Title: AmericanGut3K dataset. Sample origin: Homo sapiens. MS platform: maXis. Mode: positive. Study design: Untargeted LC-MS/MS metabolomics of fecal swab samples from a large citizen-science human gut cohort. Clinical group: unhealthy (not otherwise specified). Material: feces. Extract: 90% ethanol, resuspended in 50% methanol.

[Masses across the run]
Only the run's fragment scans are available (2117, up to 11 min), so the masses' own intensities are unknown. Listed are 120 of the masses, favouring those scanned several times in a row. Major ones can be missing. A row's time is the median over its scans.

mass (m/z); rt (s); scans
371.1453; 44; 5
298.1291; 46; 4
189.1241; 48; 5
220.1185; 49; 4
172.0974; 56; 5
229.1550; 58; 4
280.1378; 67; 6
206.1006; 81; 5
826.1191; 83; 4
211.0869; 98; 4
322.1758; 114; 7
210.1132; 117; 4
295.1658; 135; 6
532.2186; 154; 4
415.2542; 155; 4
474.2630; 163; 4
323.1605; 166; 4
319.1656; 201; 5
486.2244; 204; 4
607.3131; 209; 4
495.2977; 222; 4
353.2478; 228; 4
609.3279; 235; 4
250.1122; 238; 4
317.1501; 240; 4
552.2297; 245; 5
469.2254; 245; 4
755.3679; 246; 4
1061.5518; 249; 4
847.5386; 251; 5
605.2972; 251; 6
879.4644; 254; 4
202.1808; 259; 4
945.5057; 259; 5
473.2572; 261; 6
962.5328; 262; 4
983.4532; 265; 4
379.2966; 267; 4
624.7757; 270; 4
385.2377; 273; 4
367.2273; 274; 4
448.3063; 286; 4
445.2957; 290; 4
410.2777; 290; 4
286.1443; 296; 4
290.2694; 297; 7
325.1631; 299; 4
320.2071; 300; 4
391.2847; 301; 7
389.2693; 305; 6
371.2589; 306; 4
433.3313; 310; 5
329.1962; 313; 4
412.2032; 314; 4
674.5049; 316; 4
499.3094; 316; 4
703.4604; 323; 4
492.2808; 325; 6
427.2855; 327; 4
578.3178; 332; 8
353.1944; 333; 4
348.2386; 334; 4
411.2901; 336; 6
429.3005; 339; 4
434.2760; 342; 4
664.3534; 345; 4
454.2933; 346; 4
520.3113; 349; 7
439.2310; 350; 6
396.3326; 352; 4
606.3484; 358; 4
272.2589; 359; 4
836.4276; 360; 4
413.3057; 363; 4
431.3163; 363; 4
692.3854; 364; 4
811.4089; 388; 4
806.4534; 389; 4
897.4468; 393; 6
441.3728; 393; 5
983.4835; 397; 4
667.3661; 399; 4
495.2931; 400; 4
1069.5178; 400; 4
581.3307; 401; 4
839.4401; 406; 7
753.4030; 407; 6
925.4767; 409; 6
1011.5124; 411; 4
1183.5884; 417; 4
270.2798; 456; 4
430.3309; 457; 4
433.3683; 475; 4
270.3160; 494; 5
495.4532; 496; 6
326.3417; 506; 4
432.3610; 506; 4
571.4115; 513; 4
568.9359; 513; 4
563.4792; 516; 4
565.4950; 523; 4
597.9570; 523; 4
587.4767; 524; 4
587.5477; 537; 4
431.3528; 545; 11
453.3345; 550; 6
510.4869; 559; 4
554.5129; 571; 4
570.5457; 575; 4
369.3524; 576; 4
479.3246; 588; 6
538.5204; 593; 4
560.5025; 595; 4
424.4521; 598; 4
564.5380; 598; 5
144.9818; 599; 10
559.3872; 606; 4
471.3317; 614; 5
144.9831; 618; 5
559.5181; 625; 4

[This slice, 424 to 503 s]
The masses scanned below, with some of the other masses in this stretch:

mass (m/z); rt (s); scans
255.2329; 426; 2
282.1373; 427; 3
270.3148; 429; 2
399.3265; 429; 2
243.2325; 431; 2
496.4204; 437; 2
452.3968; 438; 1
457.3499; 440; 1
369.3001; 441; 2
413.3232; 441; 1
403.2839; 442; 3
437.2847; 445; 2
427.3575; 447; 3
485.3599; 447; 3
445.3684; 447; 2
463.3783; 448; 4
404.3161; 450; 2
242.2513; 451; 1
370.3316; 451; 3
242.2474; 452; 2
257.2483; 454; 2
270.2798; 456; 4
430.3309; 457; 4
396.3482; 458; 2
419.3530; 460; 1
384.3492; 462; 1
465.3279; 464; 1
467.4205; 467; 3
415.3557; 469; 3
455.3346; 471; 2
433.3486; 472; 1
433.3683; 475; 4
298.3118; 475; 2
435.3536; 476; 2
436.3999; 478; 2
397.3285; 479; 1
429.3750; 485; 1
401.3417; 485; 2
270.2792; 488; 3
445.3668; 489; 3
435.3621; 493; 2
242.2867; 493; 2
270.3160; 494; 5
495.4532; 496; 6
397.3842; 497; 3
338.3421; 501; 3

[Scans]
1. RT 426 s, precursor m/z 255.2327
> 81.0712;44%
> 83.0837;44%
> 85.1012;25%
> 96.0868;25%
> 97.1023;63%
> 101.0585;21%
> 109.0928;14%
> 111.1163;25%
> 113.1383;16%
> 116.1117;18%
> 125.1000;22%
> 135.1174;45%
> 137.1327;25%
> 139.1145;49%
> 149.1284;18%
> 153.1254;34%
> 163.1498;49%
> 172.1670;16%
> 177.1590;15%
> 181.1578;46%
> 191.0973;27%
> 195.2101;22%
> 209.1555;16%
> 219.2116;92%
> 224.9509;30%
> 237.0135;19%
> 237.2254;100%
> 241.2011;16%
Composition C16H31O2+; not identified further.

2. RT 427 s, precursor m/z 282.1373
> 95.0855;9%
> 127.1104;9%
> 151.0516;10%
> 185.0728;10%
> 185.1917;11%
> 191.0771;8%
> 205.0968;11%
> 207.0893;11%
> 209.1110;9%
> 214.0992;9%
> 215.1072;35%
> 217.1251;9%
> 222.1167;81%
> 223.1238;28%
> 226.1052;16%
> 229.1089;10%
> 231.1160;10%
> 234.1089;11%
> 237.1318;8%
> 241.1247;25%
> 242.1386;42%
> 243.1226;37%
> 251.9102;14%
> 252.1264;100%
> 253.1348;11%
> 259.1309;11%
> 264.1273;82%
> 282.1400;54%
Losses from the precursor: H2O to 264.1273, CH2O to 252.1264, C2H4O2 to 222.1167. By mass alone: 95.0855 C7H11+. Formula: undetermined. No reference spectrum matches.

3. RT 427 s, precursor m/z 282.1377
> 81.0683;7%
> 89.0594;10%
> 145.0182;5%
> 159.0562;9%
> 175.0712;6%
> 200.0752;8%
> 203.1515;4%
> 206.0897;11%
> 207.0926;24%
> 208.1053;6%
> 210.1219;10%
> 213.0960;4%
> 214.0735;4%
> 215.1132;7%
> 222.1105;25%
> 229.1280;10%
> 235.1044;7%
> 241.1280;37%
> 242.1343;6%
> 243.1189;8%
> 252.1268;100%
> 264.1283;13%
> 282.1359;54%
Losses from the precursor: CH2O to 252.1268. By mass alone: 89.0594 C4H9O2+. Formula: undetermined. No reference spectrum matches.

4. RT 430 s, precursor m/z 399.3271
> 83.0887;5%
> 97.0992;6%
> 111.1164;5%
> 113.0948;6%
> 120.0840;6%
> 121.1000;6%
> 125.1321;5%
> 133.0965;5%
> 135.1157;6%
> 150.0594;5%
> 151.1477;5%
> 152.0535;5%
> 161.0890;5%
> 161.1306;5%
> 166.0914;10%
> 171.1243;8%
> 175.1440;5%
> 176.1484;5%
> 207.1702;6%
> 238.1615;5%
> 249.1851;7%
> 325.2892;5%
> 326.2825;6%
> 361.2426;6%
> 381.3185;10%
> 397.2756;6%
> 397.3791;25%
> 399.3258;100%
Tentative composition C27H43O2+. A better scan would help confirm this.

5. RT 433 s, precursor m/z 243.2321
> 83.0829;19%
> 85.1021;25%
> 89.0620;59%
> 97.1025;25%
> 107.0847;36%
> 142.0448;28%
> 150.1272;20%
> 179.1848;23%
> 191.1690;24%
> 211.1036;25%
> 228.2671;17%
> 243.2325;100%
Tentative composition C15H31O2+.

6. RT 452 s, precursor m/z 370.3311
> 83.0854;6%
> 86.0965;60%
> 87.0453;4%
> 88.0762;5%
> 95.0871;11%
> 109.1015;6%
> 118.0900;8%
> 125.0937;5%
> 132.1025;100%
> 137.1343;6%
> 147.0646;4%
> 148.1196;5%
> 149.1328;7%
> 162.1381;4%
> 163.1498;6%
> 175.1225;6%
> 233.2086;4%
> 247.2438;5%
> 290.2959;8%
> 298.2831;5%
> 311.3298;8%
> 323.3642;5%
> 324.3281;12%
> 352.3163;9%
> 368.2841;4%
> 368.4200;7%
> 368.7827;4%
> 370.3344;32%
Composition C22H44NO3+; not identified further. (p = 1.00).
Fragment ions: 370.3344 = C22H44NO3+ precursor; 311.3298 = C21H43O+ (loss of CHNO2); 149.1328 = C11H17+; 132.1025 = C6H14NO2+; 109.1015 = C8H13+; 88.0762 = C4H10NO+; 86.0965 = C5H12N+; 83.0854 = C6H11+

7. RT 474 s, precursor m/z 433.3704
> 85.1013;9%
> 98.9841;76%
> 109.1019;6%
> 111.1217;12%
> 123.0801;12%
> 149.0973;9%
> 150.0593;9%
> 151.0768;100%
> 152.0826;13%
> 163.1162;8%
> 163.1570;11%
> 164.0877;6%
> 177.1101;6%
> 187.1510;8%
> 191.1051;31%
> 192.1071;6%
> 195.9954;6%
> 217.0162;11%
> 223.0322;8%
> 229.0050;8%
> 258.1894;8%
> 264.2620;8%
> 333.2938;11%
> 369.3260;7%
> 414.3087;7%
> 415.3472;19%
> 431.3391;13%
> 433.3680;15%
Tentative composition C28H49O3+. A better scan would help confirm this.

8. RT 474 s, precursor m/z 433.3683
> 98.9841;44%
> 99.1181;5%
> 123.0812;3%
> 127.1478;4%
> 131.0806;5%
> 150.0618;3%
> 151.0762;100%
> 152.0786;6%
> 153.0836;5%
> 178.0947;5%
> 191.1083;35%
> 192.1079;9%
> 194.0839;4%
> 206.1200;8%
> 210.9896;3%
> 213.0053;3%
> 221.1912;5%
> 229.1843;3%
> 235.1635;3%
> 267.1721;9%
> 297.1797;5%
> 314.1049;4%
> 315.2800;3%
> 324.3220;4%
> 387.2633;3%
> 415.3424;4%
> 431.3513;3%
Tentative composition C28H49O3+. A better scan would help confirm this.

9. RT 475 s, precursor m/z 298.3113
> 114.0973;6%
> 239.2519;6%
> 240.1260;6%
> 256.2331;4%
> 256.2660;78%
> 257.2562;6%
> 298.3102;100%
Composition C19H40NO+; not identified further. A better scan would help confirm this.

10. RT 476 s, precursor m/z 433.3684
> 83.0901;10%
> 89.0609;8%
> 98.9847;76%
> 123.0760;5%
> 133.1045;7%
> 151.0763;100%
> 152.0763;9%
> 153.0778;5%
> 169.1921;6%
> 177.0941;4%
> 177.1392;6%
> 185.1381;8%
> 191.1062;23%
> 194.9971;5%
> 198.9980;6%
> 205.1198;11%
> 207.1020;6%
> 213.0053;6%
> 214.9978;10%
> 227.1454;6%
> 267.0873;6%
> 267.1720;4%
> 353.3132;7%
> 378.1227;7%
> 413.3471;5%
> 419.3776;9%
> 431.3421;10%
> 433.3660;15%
Tentative composition C28H49O3+.

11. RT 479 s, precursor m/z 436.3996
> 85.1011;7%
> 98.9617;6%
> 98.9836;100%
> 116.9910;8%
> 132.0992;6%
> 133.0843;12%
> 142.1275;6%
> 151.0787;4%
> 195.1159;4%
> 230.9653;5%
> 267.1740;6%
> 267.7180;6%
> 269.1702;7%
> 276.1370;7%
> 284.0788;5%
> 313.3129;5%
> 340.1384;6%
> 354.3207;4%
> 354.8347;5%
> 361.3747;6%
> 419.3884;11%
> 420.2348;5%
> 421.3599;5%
Tentative composition C24H54NO5+. A better scan would help confirm this. Some main peaks are unassigned, so the spectrum may be mixed.

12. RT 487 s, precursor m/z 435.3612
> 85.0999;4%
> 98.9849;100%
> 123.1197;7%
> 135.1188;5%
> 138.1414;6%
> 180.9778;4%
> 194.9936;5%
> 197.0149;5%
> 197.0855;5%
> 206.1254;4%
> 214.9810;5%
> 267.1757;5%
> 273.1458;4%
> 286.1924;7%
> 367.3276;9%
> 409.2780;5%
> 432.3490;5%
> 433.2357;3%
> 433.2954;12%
Tentatively Tris(2-ethylhexyl)phosphate, CCCCC(CC)COP(=O)(OCC(CC)CCCC)OCC(CC)CCCC or a related isomer (C24H51O4P, [M+H]+). (p = 0.55). Class: Organic phosphoric acids and derivatives. A better scan would help confirm this.
Fragment ions: 98.9849 = H4O4P+
Structure candidates for C24H51O4P [M+H]+, most likely first: Tris(2-ethylhexyl)phosphate, CCCCC(CC)COP(=O)(OCC(CC)CCCC)OCC(CC)CCCC 0.31; trioctyl phosphate, CCCCCCCCOP(=O)(OCCCCCCCC)OCCCCCCCC 0.04; didodecyl hydrogen phosphate, CCCCCCCCCCCCOP(=O)(O)OCCCCCCCCCCCC 0.03; something else 0.62

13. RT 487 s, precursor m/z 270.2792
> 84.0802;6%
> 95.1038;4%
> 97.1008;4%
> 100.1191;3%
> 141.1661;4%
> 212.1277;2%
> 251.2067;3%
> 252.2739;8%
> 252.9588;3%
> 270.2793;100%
Tentative composition C17H36NO+.

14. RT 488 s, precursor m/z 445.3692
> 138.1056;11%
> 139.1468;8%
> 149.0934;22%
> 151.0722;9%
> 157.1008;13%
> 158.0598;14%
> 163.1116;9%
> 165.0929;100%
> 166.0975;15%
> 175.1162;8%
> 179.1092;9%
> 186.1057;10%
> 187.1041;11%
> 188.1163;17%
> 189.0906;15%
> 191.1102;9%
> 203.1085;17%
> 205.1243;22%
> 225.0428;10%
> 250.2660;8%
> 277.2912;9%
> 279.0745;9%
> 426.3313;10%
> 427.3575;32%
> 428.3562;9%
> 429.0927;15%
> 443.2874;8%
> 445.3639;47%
Tentative composition C29H49O3+. Some main peaks are unassigned, so the spectrum may be mixed.

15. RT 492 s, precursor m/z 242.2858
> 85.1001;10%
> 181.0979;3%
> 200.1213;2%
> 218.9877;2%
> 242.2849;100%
Tentative composition C16H36N+. A better scan would help confirm this. (p = 0.78).
Fragment ions: 242.2849 = C16H36N+ precursor; 85.1001 = C6H13+ (loss of C10H23N)

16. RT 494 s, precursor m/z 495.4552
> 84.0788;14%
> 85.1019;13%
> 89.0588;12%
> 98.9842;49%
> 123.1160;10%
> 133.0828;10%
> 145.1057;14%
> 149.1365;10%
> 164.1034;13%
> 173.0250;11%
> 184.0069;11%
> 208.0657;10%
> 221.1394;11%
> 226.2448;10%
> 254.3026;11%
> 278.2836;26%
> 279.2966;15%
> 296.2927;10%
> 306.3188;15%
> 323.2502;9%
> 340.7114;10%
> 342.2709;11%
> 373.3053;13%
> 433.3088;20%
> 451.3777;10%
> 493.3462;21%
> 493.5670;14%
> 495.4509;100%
By mass alone: 123.1160 C9H15+, 89.0588 C4H9O2+, 85.1019 C6H13+. Often a marker: 89.0588 (polyethylene glycol unit); isomers are possible. Formula: undetermined. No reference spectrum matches.

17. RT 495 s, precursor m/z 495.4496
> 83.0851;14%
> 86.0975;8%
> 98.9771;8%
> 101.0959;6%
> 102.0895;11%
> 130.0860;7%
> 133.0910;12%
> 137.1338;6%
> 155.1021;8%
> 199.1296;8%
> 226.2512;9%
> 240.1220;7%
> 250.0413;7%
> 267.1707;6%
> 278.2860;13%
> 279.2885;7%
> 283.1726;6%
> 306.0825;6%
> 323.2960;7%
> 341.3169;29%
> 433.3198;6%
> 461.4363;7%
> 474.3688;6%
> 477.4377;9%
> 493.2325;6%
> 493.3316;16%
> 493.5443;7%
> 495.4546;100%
Losses from the precursor: H2O to 477.4377. By mass alone: 83.0851 C6H11+. Formula: undetermined. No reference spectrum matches.

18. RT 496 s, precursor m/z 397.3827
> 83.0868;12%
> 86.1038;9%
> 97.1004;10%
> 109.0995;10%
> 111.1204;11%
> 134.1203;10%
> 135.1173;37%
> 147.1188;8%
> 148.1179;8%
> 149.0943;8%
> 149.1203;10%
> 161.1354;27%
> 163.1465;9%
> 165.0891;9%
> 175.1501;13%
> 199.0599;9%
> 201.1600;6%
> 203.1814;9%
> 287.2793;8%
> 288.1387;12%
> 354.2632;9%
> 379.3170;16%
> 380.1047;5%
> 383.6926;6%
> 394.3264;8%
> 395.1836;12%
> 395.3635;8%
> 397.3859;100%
By mass alone: 135.1173 C10H15+, 97.1004 C7H13+. Formula: undetermined. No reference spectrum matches.

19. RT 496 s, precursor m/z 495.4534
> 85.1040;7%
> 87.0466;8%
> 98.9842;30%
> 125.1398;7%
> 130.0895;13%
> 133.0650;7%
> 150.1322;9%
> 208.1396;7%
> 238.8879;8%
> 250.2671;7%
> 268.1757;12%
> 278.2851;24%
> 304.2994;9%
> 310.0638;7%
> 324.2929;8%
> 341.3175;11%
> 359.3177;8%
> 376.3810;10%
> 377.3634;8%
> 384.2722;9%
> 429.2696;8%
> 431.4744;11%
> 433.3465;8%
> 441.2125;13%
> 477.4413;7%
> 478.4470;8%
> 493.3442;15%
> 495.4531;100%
Losses from the precursor: H2O to 477.4413. Formula: undetermined. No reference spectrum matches.

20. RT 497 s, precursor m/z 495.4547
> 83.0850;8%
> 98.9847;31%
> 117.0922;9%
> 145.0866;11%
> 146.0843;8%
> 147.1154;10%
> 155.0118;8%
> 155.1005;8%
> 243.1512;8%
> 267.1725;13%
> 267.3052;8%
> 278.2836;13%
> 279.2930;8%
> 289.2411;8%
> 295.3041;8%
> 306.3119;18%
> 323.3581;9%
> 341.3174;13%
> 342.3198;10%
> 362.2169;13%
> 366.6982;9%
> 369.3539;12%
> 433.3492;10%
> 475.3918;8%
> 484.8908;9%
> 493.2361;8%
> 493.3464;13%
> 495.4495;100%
By mass alone: 145.0866 C7H13O3+, 83.0850 C6H11+. Formula: undetermined. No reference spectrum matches.

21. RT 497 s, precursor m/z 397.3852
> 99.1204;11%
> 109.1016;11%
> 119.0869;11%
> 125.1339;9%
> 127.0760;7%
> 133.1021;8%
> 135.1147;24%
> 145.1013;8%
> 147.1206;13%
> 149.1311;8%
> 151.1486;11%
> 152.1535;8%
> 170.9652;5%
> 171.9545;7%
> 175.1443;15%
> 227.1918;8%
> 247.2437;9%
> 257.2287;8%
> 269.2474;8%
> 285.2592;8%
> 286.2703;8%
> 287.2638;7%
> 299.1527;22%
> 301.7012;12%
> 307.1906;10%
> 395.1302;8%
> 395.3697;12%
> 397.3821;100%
Composition C29H49+; not identified further. A better scan would help confirm this.

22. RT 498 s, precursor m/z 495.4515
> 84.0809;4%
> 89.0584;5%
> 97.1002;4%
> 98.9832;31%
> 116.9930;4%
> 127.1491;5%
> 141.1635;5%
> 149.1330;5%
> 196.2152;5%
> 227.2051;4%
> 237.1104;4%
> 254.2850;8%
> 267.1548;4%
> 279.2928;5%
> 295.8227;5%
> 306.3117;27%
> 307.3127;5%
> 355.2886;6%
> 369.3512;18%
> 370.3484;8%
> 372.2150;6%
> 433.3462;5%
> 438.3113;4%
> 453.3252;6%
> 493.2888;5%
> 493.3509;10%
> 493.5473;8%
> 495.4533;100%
By mass alone: 149.1330 C11H17+, 141.1635 C10H21+, 97.1002 C7H13+, 84.0809 C5H10N+. Formula: undetermined. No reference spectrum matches.

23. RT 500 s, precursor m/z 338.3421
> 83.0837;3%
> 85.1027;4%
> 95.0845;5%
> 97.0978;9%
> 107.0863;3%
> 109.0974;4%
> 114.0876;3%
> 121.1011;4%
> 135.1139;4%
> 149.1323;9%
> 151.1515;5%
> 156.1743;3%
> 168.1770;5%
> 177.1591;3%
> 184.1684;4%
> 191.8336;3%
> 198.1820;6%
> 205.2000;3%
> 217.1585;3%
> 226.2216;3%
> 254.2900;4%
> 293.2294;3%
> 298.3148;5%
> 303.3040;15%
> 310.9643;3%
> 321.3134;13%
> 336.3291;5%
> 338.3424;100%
Probably FA 22:1 amide, C22H43NO, as [M+H]+.

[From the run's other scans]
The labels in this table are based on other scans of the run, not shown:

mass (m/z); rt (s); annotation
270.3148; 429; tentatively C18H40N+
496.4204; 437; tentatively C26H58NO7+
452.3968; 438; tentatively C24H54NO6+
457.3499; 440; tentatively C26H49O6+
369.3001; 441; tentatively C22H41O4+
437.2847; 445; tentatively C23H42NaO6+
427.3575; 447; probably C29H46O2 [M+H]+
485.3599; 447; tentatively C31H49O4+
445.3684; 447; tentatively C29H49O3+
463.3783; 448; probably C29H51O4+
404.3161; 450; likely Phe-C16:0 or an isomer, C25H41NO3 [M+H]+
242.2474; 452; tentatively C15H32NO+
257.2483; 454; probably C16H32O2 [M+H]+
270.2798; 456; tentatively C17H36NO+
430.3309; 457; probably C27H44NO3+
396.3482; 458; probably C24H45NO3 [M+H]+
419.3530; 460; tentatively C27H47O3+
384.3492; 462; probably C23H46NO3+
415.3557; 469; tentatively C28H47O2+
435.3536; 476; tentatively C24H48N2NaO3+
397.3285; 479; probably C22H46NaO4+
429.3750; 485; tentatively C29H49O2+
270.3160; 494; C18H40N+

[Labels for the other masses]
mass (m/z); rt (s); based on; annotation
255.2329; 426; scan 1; probably C16H31O2+
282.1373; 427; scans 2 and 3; unknown
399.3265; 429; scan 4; tentatively C27H43O2+
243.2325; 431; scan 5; tentatively C15H31O2+
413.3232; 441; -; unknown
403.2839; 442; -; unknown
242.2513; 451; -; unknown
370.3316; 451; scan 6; C22H44NO3+
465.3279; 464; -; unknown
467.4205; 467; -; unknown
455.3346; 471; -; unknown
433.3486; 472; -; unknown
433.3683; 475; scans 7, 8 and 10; tentatively C28H49O3+
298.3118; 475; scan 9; probably C19H40NO+
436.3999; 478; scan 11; tentatively C24H54NO5+ (the spectrum may be mixed)
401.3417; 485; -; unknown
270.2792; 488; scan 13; tentatively C17H36NO+
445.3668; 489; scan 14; tentatively C29H49O3+ (the spectrum may be mixed)
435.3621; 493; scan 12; tentatively Tris(2-ethylhexyl)phosphate or an isomer, C24H51O4P [M+H]+, usually a lab contaminant
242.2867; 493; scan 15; tentatively C16H36N+
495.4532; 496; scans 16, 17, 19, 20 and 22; unknown
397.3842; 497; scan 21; probably C29H49+
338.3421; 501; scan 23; likely FA 22:1 amide, C22H43NO [M+H]+, usually a lab contaminant